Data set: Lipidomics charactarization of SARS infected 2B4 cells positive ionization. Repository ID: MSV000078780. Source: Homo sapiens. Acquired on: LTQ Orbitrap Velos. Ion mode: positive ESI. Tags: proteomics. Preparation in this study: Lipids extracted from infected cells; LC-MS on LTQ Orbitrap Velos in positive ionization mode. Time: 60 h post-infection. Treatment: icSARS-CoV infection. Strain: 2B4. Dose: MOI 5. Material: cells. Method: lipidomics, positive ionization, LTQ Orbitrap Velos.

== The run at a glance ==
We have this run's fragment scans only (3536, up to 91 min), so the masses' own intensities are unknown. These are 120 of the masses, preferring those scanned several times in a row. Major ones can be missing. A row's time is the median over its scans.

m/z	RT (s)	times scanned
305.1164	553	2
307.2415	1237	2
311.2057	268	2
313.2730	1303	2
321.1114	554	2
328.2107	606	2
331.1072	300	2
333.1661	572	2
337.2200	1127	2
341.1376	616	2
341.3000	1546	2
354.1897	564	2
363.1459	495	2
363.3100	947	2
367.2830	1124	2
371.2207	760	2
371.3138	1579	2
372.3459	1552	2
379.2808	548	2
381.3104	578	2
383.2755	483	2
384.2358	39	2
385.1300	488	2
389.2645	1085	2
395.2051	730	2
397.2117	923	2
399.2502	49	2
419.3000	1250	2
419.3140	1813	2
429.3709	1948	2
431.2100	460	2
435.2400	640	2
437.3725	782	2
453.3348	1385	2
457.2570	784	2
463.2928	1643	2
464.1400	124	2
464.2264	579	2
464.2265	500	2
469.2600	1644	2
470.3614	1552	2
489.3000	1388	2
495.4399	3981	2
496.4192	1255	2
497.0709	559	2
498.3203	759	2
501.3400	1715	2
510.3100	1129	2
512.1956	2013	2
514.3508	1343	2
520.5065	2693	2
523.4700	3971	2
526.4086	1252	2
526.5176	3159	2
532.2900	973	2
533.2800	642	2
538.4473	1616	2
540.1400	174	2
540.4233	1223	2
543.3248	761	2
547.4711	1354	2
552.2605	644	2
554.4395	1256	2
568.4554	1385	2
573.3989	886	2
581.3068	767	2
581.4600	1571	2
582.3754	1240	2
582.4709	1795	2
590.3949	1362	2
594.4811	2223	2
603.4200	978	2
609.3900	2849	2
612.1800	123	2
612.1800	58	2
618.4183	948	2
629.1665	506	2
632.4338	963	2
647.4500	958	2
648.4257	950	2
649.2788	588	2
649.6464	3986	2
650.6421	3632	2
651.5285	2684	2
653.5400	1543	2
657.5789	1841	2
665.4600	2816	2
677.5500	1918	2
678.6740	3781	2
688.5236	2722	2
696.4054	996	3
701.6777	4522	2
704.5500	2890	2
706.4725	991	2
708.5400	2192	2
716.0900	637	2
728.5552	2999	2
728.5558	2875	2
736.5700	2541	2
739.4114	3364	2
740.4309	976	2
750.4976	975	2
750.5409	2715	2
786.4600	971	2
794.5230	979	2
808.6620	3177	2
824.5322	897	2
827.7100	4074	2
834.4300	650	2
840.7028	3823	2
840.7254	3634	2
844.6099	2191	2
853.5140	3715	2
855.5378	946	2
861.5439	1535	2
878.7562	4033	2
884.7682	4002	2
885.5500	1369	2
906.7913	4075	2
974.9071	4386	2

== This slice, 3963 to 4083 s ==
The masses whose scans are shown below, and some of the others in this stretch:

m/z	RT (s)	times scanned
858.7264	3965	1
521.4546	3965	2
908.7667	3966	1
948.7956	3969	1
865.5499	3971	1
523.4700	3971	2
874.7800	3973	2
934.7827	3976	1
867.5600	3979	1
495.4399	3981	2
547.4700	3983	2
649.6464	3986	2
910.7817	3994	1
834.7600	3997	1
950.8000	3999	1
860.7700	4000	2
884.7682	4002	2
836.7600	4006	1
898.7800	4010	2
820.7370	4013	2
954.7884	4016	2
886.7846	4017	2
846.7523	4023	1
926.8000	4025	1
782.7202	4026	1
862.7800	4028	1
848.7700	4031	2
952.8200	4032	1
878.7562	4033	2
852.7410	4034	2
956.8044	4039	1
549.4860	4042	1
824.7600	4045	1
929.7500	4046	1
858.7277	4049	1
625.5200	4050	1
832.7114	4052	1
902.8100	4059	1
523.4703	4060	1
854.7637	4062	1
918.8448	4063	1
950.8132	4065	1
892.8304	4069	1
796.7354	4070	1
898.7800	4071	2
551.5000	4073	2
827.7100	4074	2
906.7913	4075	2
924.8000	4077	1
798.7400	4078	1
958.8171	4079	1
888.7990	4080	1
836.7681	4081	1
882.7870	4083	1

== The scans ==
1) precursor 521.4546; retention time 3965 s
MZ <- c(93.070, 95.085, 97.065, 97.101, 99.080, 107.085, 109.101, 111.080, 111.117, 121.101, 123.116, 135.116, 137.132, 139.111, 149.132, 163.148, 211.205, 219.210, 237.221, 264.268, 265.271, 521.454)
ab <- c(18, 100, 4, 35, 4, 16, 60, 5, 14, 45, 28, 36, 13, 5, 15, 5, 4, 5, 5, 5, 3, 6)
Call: C33H61O4+; most likely C33H62O5 as [M+H-H2O]+. No structure assigned. (p = 0.95). Class: Glycerolipids.
Fragment ions:
  521.454 = precursor
  237.221 = C16H29O+
  219.210 = C16H27+
  211.205 = C14H27O+
  163.148 = C12H19+
  149.132 = C11H17+
  139.111 = C9H15O+
  137.132 = C10H17+
  135.116 = C10H15+
  123.116 = C9H15+
  121.101 = C9H13+
  111.117 = C8H15+
  111.080 = C7H11O+
  109.101 = C8H13+
  107.085 = C8H11+
  97.101 = C7H13+
  95.085 = C7H11+
  93.070 = C7H9+

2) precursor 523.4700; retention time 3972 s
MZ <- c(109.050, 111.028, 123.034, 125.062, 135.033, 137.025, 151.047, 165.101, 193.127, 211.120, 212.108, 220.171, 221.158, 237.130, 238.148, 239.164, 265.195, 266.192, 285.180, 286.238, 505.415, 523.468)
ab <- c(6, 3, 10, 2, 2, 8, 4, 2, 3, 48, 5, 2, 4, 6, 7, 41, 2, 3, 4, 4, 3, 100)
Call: The ion is C33H63O4+. A better scan would help confirm this.

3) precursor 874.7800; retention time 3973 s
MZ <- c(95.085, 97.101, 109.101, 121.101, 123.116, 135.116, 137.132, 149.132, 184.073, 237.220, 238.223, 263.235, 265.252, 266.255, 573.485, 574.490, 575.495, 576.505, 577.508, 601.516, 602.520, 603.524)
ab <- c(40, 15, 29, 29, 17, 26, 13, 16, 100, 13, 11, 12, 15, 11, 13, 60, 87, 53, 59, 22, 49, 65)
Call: Small ions: 149.132 C11H17+, 137.132 C10H17+, 135.116 C10H15+, 123.116 C9H15+, 121.101 C9H13+, 109.101 C8H13+, 97.101 C7H13+, 95.085 C7H11+.

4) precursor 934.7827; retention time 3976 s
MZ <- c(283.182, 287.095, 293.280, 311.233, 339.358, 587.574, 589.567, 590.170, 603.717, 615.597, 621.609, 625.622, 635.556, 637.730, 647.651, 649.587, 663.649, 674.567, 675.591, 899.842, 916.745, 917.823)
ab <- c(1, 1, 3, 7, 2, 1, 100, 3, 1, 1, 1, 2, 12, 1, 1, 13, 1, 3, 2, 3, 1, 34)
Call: C60H104NO6+; most likely C60H100O6 as [M+NH4]+. No structure assigned. (p = 0.92).
Fragment ions:
  635.556 = C40H75O5+
  589.567 = C43H73+

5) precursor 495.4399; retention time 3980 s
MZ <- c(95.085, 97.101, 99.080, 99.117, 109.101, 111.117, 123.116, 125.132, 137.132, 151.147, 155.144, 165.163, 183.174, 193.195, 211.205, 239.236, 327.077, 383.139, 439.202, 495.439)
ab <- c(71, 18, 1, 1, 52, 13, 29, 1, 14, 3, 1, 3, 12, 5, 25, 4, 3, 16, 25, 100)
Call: Best ion formula, uncertain: C31H59O4+.
Fragment ions:
  495.439 = precursor
  239.236 = C16H31O+
  211.205 = C14H27O+
  193.195 = C14H25+
  183.174 = C12H23O+
  165.163 = C12H21+
  151.147 = C11H19+
  137.132 = C10H17+
  123.116 = C9H15+
  111.117 = C8H15+
  109.101 = C8H13+
  97.101 = C7H13+
  95.085 = C7H11+

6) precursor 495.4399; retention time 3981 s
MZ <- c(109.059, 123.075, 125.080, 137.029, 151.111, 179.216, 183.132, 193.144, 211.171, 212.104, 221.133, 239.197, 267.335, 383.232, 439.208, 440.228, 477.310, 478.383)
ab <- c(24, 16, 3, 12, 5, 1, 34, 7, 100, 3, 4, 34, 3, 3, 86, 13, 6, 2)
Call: The ion is C31H59O4+. A better scan would help confirm this.

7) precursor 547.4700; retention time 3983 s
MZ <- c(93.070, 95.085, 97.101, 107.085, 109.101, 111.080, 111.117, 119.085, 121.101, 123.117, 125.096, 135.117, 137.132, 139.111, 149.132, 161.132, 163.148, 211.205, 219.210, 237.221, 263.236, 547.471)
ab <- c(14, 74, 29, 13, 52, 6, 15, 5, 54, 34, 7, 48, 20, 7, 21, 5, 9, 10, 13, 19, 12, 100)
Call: C35H63O4+; most likely C35H64O5 as [M+H-H2O]+. No structure assigned. (p = 0.92). Class: Glycerolipids.
Fragment ions:
  547.471 = precursor
  263.236 = C18H31O+
  237.221 = C16H29O+
  219.210 = C16H27+
  211.205 = C14H27O+
  163.148 = C12H19+
  161.132 = C12H17+
  149.132 = C11H17+
  139.111 = C9H15O+
  137.132 = C10H17+
  135.117 = C10H15+
  125.096 = C8H13O+
  123.117 = C9H15+
  121.101 = C9H13+
  119.085 = C9H11+
  111.117 = C8H15+
  111.080 = C7H11O+
  109.101 = C8H13+
  107.085 = C8H11+
  97.101 = C7H13+
  95.085 = C7H11+
  93.070 = C7H9+

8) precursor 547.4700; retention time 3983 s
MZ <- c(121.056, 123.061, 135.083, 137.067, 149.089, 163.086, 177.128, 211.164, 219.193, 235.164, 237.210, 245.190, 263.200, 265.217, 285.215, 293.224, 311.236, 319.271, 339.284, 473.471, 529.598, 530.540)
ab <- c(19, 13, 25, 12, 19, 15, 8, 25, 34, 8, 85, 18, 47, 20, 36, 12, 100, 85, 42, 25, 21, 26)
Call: The ion is C35H63O4+. A better scan would help confirm this. Much of the strong signal is not assigned to this ion.

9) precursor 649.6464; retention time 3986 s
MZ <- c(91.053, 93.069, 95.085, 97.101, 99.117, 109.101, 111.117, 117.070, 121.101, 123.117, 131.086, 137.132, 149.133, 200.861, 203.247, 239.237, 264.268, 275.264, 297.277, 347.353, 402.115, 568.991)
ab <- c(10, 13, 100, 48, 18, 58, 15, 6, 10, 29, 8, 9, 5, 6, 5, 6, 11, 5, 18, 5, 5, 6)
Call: Tentative formulas, best first: C43H85O3+ 0.82. If right, neutral C43H84O3, [M+H]+. If C43H85O3+: assigned product ions: 297.277 C19H37O2+, 239.237 C16H31O+, 149.133 C11H17+, 137.132 C10H17+, 131.086 C10H11+, 123.117 C9H15+, 121.101 C9H13+, 117.070 C9H9+, 111.117 C8H15+, 109.101 C8H13+, 99.117 C7H15+, 97.101 C7H13+, 95.085 C7H11+, 93.069 C7H9+.

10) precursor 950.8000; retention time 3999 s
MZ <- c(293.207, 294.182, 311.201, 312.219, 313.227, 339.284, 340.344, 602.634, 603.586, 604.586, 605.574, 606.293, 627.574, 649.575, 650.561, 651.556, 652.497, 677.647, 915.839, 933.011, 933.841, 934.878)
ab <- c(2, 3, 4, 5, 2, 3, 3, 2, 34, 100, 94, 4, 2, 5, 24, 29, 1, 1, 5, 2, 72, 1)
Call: Best ion formula, uncertain: C61H106NO6+. What was isolated is the M+2 isotope of that ion. (p = 0.61)

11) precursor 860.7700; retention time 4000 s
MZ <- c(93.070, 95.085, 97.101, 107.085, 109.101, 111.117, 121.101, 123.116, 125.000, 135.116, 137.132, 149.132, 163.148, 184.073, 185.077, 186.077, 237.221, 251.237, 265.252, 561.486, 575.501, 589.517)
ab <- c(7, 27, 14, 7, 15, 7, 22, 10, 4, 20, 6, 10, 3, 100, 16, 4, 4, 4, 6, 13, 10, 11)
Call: Small ions: 149.132 C11H17+, 137.132 C10H17+, 135.116 C10H15+, 123.116 C9H15+, 121.101 C9H13+, 111.117 C8H15+, 109.101 C8H13+, 107.085 C8H11+, 97.101 C7H13+, 95.085 C7H11+, 93.070 C7H9+.

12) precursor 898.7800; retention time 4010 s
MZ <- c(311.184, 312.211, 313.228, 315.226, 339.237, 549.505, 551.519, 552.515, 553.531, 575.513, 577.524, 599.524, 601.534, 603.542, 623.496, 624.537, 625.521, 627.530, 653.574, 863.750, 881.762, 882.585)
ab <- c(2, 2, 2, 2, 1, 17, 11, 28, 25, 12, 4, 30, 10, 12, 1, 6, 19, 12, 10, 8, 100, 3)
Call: The ion is C57H104NO6+. (p = 1.00). Class: Glycerolipids.
Fragment ions:
  881.762 = C57H101O6+ (loss of NH3)
  863.750 = C57H99O5+ (loss of H2O + NH3)
  627.530 = C41H71O4+
  625.521 = C41H69O4+
  599.524 = C36H71O6+
  553.531 = C39H69O+
  552.515 = C38H66NO+
  551.519 = C39H67O+

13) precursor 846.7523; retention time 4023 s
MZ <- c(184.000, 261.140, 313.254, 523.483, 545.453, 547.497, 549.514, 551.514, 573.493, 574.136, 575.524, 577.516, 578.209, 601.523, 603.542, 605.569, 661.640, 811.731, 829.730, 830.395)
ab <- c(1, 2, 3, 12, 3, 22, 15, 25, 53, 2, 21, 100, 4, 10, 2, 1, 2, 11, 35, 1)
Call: The ion is C53H100NO6+. (p = 0.92). Class: Glycerolipids.
Fragment ions:
  829.730 = C53H97O6+ (loss of NH3)
  577.516 = C37H69O4+
  575.524 = C34H71O6+
  547.497 = C35H65NO3+•

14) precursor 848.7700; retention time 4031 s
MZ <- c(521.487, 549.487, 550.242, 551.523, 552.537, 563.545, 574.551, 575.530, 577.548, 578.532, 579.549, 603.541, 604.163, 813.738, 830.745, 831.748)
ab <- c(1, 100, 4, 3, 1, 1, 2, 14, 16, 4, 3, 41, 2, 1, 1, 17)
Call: The ion is C53H102NO6+. (p = 0.92). Class: Glycerolipids.
Fragment ions:
  549.487 = C35H65O4+

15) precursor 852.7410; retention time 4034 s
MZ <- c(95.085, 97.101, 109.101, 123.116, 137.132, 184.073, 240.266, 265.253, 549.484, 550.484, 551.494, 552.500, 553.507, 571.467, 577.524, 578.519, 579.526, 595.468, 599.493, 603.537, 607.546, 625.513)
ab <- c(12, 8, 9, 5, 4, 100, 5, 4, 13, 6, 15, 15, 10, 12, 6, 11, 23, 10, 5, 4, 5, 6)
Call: Small ions: 109.101 C8H13+, 97.101 C7H13+, 95.085 C7H11+.

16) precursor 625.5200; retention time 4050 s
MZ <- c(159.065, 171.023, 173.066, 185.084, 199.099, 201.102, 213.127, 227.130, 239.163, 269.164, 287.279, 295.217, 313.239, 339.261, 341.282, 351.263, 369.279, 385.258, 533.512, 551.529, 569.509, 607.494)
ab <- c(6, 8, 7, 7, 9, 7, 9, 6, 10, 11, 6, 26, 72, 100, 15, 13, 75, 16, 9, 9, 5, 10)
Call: Best ion formula, uncertain: C41H69O4+. A better scan would help confirm this.

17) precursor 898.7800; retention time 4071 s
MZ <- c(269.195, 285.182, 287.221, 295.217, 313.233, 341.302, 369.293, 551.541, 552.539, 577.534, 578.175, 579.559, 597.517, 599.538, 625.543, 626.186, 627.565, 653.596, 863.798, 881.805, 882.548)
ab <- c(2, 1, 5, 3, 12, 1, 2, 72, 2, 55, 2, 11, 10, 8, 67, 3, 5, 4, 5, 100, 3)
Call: Best ion formula, uncertain: C57H104NO6+. (p = 0.77). Class: Glycerolipids.
Fragment ions:
  625.543 = C41H71NO3+•
  599.538 = C40H71O3+
  577.534 = C41H69O+
  287.221 = C16H31O4+

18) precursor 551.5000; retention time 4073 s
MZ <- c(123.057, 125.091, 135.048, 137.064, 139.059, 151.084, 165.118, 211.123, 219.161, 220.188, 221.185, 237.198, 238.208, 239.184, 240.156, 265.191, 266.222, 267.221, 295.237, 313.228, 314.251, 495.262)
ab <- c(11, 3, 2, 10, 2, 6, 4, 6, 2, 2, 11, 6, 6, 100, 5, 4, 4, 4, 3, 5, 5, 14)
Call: The ion is C35H67O4+. A better scan would help confirm this.

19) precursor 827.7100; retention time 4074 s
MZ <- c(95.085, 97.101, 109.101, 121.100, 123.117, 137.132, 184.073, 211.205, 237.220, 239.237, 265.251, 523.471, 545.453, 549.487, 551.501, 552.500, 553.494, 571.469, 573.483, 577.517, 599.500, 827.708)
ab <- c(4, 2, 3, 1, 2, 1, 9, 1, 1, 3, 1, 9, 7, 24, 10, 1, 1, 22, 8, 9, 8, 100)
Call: Small ions: 137.132 C10H17+, 123.117 C9H15+, 109.101 C8H13+, 97.101 C7H13+, 95.085 C7H11+.

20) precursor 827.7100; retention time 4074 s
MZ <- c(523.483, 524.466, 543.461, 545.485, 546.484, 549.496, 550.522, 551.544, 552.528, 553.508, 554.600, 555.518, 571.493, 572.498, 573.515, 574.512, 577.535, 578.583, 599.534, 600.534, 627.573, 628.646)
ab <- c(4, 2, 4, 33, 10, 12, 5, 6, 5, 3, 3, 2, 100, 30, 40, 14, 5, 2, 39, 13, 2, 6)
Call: C51H96NaO6+; most likely C51H96O6 as [M+Na]+. No structure assigned. (p = 0.79). Class: Glycerolipids. A better scan would help confirm this.
Fragment ions:
  599.534 = C38H72NaO3+
  571.493 = C34H67O6+
  523.483 = C35H64NaO+

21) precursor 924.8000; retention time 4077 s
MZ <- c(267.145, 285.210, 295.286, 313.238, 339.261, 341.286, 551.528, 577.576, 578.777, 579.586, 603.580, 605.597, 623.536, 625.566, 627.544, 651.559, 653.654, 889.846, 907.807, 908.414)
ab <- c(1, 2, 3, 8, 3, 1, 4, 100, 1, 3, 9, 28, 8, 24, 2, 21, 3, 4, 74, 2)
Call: The ion is C59H106NO6+. (p = 0.91). Class: Glycerolipids. A better scan would help confirm this.
Fragment ions:
  651.559 = C43H73NO3+•
  623.536 = C42H71O3+
  313.238 = C18H33O4+

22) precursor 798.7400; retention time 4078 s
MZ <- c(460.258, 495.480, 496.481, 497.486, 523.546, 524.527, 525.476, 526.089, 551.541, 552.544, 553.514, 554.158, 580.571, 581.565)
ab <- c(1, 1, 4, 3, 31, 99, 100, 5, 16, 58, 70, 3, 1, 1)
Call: Best ion formula, uncertain: C49H98NO6+. What was isolated is the M+2 isotope of that ion. (p = 0.53)

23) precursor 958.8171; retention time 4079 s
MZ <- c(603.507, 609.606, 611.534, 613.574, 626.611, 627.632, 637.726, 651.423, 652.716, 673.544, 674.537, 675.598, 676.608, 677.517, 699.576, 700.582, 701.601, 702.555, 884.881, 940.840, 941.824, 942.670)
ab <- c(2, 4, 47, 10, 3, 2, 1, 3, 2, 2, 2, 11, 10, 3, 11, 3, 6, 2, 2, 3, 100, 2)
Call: Best ion formula, uncertain: C56H113NO8P+.

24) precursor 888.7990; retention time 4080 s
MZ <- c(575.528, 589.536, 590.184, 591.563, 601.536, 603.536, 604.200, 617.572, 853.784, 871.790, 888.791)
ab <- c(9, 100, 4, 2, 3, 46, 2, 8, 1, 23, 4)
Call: Best ion formula, uncertain: C56H106NO6+.
Fragment ions:
  888.791 = precursor
  617.572 = C37H77O6+
  603.536 = C39H71O4+
  589.536 = C35H73O6+

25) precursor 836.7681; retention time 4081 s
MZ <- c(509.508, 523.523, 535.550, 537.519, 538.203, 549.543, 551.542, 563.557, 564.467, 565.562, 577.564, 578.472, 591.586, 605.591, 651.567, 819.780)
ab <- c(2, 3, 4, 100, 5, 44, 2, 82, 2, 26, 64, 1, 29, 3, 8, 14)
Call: Best ion formula, uncertain: C52H102NO6+. A better scan would help confirm this.

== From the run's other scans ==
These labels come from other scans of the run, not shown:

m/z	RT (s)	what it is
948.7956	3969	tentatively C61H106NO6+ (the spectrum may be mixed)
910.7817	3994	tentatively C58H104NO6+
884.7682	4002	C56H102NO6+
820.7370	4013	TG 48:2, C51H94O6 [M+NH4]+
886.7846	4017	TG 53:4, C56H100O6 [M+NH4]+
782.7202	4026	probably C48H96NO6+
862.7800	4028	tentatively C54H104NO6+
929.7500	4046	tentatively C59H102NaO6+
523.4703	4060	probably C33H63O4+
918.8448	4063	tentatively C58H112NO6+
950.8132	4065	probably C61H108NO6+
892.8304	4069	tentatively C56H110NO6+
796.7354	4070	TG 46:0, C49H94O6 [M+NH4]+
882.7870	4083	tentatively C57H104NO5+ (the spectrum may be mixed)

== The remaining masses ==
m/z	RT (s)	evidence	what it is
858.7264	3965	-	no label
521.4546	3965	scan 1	probably C33H62O5 [M+H-H2O]+
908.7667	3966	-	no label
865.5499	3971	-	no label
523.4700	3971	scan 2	probably C33H63O4+
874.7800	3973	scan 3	no label
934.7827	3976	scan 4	probably C60H100O6 [M+NH4]+
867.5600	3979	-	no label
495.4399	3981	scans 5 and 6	tentatively C31H59O4+
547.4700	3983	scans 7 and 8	probably C35H64O5 [M+H-H2O]+
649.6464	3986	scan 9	no label
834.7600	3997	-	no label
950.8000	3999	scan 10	perhaps an isotope peak of C61H106NO6+
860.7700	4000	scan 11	no label
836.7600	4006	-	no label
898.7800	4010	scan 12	C57H104NO6+
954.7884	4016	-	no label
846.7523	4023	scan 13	C53H100NO6+
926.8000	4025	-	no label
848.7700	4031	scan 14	C53H102NO6+
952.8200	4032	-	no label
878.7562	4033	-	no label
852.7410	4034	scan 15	no label
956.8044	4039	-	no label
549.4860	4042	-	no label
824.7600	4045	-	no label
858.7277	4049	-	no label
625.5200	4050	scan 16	tentatively C41H69O4+
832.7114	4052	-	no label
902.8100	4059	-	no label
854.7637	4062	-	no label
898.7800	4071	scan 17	tentatively C57H104NO6+
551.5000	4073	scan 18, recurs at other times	probably C35H67O4+ (perhaps background, or a peak's tail)
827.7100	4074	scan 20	probably C51H96O6 [M+Na]+
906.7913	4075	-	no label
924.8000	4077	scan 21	probably C59H106NO6+
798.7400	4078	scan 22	perhaps an isotope peak of C49H98NO6+
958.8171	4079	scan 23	tentatively C56H113NO8P+
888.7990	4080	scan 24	tentatively C56H106NO6+
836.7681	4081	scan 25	tentatively C52H102NO6+